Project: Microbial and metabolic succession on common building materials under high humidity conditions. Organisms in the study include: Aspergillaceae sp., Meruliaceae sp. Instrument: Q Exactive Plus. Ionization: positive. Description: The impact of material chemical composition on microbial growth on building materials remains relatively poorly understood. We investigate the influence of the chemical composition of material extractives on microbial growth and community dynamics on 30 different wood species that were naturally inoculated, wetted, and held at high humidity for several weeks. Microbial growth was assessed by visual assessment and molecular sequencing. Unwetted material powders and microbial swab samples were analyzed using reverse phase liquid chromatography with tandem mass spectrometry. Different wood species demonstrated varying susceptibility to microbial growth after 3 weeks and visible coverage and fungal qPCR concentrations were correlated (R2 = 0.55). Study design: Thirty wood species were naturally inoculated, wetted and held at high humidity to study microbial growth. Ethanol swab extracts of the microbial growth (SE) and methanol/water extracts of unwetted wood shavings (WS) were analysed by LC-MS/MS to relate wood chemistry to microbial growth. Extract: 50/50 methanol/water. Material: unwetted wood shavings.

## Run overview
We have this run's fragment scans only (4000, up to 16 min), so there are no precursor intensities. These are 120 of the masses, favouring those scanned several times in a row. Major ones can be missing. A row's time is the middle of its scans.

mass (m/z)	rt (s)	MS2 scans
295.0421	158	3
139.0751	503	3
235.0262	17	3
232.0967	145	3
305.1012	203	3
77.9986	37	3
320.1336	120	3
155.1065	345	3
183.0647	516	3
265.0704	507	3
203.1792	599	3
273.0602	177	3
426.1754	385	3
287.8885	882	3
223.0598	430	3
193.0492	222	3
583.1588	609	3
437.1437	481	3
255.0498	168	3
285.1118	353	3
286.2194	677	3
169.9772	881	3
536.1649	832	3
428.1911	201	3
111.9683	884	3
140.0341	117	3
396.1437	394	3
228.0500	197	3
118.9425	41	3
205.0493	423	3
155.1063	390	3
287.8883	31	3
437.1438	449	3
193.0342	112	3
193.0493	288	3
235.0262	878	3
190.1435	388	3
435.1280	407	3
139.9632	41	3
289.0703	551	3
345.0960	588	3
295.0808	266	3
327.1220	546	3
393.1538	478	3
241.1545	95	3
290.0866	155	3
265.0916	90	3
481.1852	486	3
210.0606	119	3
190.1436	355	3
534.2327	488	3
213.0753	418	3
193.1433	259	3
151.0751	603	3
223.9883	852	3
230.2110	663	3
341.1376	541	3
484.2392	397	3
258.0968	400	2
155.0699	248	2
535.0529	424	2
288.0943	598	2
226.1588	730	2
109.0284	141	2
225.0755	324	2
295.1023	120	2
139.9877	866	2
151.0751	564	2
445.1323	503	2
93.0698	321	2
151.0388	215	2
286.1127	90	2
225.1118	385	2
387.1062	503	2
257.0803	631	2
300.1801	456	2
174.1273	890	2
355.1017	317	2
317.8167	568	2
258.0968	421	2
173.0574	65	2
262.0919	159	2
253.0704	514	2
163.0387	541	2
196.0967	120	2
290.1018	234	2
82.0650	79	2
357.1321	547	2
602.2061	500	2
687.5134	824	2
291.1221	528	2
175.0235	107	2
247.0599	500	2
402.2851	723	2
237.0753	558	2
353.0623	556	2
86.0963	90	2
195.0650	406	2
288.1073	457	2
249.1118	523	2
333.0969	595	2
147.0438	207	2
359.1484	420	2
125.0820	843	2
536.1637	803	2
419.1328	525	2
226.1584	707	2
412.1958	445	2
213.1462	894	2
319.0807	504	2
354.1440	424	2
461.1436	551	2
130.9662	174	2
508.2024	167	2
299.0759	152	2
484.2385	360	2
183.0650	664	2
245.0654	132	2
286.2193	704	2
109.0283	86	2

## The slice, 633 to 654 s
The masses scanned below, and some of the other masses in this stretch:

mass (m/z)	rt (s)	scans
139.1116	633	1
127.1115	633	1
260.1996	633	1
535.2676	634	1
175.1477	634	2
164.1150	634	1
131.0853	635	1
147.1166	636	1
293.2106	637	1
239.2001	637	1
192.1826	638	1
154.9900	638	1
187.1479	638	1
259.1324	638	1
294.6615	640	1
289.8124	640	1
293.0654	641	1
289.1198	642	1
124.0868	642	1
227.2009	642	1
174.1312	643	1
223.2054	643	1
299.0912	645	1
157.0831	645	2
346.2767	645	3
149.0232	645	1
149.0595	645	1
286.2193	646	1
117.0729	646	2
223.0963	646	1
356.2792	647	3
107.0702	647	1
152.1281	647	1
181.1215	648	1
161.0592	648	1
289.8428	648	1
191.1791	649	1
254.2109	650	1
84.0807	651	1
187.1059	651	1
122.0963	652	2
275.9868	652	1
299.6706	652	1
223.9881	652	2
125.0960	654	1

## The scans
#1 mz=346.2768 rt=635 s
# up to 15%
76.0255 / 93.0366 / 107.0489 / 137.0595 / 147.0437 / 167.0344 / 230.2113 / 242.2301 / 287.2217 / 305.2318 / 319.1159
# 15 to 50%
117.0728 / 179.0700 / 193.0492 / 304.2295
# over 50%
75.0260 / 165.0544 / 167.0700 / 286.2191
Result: Losses from the precursor: C3H6 to 304.2295. Low-mass fragments fit 107.0489 C7H7O+. No formula scored well. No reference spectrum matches.

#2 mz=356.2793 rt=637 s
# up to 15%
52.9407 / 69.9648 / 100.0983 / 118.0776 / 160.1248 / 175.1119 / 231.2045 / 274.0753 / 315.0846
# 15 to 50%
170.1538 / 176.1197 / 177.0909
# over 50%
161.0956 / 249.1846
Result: Best ion formula, uncertain: C20H38NO4+. (p = 0.78).
Assigned peaks:
  177.0909 C11H13O2+
  176.1197 C12H16O+•
  175.1119 C12H15O+
  170.1538 C10H20NO+
  161.0956 C11H13O+
  118.0776 C9H10+•

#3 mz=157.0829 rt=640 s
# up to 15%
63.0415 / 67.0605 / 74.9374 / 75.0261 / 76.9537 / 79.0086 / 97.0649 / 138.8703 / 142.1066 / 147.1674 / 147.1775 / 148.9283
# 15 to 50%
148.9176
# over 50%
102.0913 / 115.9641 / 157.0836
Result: No formula scored well. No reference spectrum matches.

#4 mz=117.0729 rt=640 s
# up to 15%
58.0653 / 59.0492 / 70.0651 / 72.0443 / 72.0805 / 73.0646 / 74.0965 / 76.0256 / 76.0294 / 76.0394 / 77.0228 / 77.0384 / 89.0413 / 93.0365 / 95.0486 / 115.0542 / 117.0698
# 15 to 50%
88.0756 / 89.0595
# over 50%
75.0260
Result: Losses from the precursor: C3H6 to 75.0260. No formula scored well. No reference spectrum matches.

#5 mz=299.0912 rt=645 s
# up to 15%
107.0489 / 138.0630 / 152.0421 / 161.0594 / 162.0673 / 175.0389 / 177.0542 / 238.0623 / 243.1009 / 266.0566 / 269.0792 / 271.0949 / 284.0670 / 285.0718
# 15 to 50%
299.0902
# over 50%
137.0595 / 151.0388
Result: Formula C17H14O5, ion [M+H]+. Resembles Pterocarpin methylether (COc1ccc2c(c1)OCC1c3cc4c(cc3OC21)OCO4) but not peak for peak; possibly an isomer.
Assigned peaks:
  299.0902 C17H15O5+ precursor
  269.0792 C16H13O4+
  177.0542 C10H9O3+
  175.0389 C10H7O3+
  161.0594 C10H9O2+
  151.0388 C8H7O3+
  137.0595 C8H9O2+

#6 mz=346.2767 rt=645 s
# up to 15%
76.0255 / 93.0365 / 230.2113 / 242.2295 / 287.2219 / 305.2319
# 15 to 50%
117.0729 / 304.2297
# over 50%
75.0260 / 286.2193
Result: Losses from the precursor: C3H6 to 304.2297. Formula candidates: C19H40NO2S+, score 0.72. The first would be C19H39NO2S as [M+H]+. If C19H40NO2S+: assigned product ions: 304.2297 C16H34NO2S+, 286.2193 C16H32NOS+, 117.0729 C6H13S+, 93.0365 C3H9OS+, 75.0260 C3H7S+. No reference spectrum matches.

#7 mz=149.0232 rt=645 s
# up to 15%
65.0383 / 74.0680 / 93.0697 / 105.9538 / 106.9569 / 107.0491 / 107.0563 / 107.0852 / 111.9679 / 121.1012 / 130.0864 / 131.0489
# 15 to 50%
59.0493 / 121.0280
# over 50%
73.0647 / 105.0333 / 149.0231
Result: Best ion formula, uncertain: C8H5O3+. Possibly formed in the source.

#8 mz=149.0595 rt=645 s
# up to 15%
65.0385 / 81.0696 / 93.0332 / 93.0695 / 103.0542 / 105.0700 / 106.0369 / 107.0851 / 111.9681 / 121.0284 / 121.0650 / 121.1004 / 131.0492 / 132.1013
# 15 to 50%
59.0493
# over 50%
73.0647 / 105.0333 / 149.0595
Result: Composition C9H9O2+; not identified further.

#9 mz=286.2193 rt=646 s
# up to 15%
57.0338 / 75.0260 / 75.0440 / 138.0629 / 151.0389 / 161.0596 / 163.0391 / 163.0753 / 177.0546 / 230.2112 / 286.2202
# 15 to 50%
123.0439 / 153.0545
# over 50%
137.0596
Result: Low-mass fragments fit 75.0440 C3H7O2+, 57.0338 C3H5O+. No formula scored well. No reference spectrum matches.

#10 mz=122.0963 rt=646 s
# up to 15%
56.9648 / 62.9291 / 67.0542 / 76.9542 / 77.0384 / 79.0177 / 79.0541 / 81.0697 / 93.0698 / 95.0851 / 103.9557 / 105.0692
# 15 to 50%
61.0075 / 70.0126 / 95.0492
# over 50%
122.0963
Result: Best ion formula, uncertain: C8H12N+. The call may need more than this one scan.

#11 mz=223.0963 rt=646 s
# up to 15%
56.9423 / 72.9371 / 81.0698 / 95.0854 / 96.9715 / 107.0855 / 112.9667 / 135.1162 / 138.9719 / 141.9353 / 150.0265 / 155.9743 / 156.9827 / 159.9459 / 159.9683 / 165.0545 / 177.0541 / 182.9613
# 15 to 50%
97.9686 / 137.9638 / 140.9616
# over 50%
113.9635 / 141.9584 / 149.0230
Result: [M+H]+ of C12H14O4; best candidate, uncertain: Diethyl phthalate, CCOC(=O)c1ccccc1C(=O)OCC. Some main peaks are unassigned, so the spectrum may be mixed.

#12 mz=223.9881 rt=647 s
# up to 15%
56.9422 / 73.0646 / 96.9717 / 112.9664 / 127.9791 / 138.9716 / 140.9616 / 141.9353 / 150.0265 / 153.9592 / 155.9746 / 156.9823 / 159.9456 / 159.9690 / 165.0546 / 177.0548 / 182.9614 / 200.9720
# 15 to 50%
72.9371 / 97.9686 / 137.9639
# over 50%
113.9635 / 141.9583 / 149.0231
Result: Likely inorganic or metal-containing ion. (p = 0.80)

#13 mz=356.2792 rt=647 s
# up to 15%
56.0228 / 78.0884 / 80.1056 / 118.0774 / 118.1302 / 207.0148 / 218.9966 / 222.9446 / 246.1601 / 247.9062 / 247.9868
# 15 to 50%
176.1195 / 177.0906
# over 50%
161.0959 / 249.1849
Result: Ion C20H38NO4+, likely [M+NH4]+ of C20H34O4; structure open. A better scan would help confirm this. (p = 0.93).
Assigned peaks:
  177.0906 C11H13O2+
  176.1195 C12H16O+•
  161.0959 C11H13O+

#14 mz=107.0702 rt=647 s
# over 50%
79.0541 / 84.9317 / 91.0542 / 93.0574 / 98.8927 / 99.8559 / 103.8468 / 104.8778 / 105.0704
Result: Ion C4H11O3+, likely [M+H]+ of C4H10O3; structure open. Some main peaks are unassigned, so the spectrum may be mixed.

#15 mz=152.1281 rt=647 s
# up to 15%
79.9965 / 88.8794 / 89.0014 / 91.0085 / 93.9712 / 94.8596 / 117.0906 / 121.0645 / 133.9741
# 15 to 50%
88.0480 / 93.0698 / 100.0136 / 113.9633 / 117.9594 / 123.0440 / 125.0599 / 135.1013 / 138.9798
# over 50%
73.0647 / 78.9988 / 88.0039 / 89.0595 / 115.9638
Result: Composition C6H18NO3+; not identified further. Some main peaks are unassigned, so the spectrum may be mixed.

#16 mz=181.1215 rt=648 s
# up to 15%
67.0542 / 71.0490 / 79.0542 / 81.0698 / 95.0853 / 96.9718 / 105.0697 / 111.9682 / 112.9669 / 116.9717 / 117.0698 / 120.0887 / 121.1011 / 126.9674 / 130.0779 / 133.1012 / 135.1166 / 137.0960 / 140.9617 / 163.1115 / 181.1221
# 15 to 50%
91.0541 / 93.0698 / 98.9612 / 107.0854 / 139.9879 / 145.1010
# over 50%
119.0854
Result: Composition C11H17O2+; not identified further. (p = 1.00).
Assigned peaks:
  181.1221 C11H17O2+ precursor
  163.1115 C11H15O+
  145.1010 C11H13+
  135.1166 C10H15+
  133.1012 C10H13+
  121.1011 C9H13+
  119.0854 C9H11+
  117.0698 C9H9+
  107.0854 C8H11+
  105.0697 C8H9+
  95.0853 C7H11+
  93.0698 C7H9+
  91.0541 C7H7+
  81.0698 C6H9+
  79.0542 C6H7+
  67.0542 C5H7+
Ranked candidates for C11H16O2 [M+H]+:
  Dihydroactinidiolide, CC1(C)CCCC2(C)OC(=O)C=C12 0.25
  3-hydroxy-3,7-dimethyl-2,3a,4,7a-tetrahydro-1H-inden-5-one, CC1=CC(=O)CC2C1CCC2(C)O 0.03
  other 0.72

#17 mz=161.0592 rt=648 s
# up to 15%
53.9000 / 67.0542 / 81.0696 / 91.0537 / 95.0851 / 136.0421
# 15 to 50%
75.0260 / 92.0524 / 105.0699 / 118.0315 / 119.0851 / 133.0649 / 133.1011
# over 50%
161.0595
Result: Composition C10H9O2+; not identified further. A better scan would help confirm this.

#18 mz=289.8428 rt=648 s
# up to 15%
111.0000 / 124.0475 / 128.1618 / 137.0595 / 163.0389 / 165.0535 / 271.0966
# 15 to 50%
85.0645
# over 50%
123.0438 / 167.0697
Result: Low-mass fragments fit 85.0645 C5H9O+. No formula scored well. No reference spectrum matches.

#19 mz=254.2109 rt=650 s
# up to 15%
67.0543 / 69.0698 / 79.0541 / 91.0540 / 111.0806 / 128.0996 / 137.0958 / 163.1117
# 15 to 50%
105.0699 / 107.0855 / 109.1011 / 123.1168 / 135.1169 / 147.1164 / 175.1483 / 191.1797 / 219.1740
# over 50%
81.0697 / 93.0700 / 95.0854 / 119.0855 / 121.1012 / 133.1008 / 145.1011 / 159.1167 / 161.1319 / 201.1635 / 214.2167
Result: Composition C15H28NO2+; not identified further. (p = 1.00).
Assigned peaks:
  219.1740 C15H23O+
  201.1635 C15H21+
  191.1797 C14H23+
  175.1483 C13H19+
  161.1319 C12H17+
  159.1167 C12H15+
  137.0958 C9H13O+
  135.1169 C10H15+
  133.1008 C10H13+
  123.1168 C9H15+
  121.1012 C9H13+
  119.0855 C9H11+
  111.0806 C7H11O+
  109.1011 C8H13+
  107.0855 C8H11+
  105.0699 C8H9+
  95.0854 C7H11+
  93.0700 C7H9+
  91.0540 C7H7+
  81.0697 C6H9+
  79.0541 C6H7+
  69.0698 C5H9+
  67.0543 C5H7+

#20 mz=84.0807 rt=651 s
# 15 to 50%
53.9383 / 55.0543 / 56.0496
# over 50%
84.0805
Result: Ion C5H10N+, likely [M+H]+ of C5H9N; structure open. (p = 0.92).
Assigned peaks:
  84.0805 C5H10N+ precursor
  56.0496 C3H6N+
  55.0543 C4H7+
Ranked candidates for C5H9N [M+H]+:
  2-methyl-1-azabicyclo[1.1.1]pentane, CC1C2CN1C2 0.21
  1,2,3,6-Tetrahydropyridine, C1=CCNCC1 0.14
  2-ethyl-3-methyl-2H-azirine, CCC1N=C1C 0.11
  other 0.54

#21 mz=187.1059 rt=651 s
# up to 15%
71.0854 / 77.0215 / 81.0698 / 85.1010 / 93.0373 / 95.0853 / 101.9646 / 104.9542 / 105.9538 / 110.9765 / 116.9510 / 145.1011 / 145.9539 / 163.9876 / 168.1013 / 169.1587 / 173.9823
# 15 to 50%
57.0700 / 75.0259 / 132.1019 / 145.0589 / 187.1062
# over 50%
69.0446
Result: Losses from the precursor: C3H6 to 145.0589. Low-mass fragments fit 132.1019 C6H14NO2+, 81.0698 C6H9+, 71.0854 C5H11+, 69.0446 C3H5N2+, 57.0700 C4H9+. No formula scored well. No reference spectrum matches.

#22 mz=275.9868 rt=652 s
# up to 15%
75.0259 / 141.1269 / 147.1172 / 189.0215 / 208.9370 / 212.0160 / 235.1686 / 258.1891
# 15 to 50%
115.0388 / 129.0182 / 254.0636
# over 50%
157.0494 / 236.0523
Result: No formula scored well. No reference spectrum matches.

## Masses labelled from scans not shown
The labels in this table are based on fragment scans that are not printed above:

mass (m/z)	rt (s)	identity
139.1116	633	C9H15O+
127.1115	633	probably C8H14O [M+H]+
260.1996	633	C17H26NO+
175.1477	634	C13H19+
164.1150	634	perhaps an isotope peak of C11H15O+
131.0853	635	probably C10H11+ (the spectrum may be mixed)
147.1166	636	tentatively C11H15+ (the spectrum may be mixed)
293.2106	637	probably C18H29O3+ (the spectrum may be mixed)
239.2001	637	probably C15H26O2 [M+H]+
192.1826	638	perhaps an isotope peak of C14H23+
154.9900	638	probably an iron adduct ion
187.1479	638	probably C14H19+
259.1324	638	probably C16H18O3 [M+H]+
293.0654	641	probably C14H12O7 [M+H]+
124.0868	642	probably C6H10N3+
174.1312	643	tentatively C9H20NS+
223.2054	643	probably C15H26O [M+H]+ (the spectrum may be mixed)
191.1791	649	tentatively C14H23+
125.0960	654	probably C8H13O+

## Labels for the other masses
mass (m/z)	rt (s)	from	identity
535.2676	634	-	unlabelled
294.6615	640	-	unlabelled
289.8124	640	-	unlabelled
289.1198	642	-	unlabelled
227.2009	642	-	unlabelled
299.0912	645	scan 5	tentatively Pterocarpin methylether or an isomer, C17H14O5 [M+H]+
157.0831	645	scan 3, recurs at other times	unlabelled (perhaps background, or a peak's tail)
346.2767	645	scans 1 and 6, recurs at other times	unlabelled (perhaps background, or a peak's tail)
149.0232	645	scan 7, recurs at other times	tentatively C8H5O3+ (perhaps background, or a peak's tail)
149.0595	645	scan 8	probably C9H9O2+
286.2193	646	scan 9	unlabelled
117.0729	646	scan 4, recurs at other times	unlabelled (perhaps background, or a peak's tail)
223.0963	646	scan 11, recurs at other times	tentatively Diethyl phthalate, C12H14O4 [M+H]+ (the spectrum may be mixed), usually a lab contaminant (perhaps background, or a peak's tail)
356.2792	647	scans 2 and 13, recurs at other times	probably C20H34O4 [M+NH4]+ (perhaps background, or a peak's tail)
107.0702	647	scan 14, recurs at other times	probably C4H10O3 [M+H]+ (the spectrum may be mixed) (perhaps background, or a peak's tail)
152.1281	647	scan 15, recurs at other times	probably C6H18NO3+ (the spectrum may be mixed) (perhaps background, or a peak's tail)
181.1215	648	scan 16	C11H17O2+
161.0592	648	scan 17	probably C10H9O2+
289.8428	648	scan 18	unlabelled
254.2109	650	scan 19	C15H28NO2+
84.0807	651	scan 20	probably C5H9N [M+H]+
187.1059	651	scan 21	unlabelled
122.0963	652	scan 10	tentatively C8H12N+
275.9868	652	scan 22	unlabelled
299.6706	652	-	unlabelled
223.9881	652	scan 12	probably an inorganic or metal-containing ion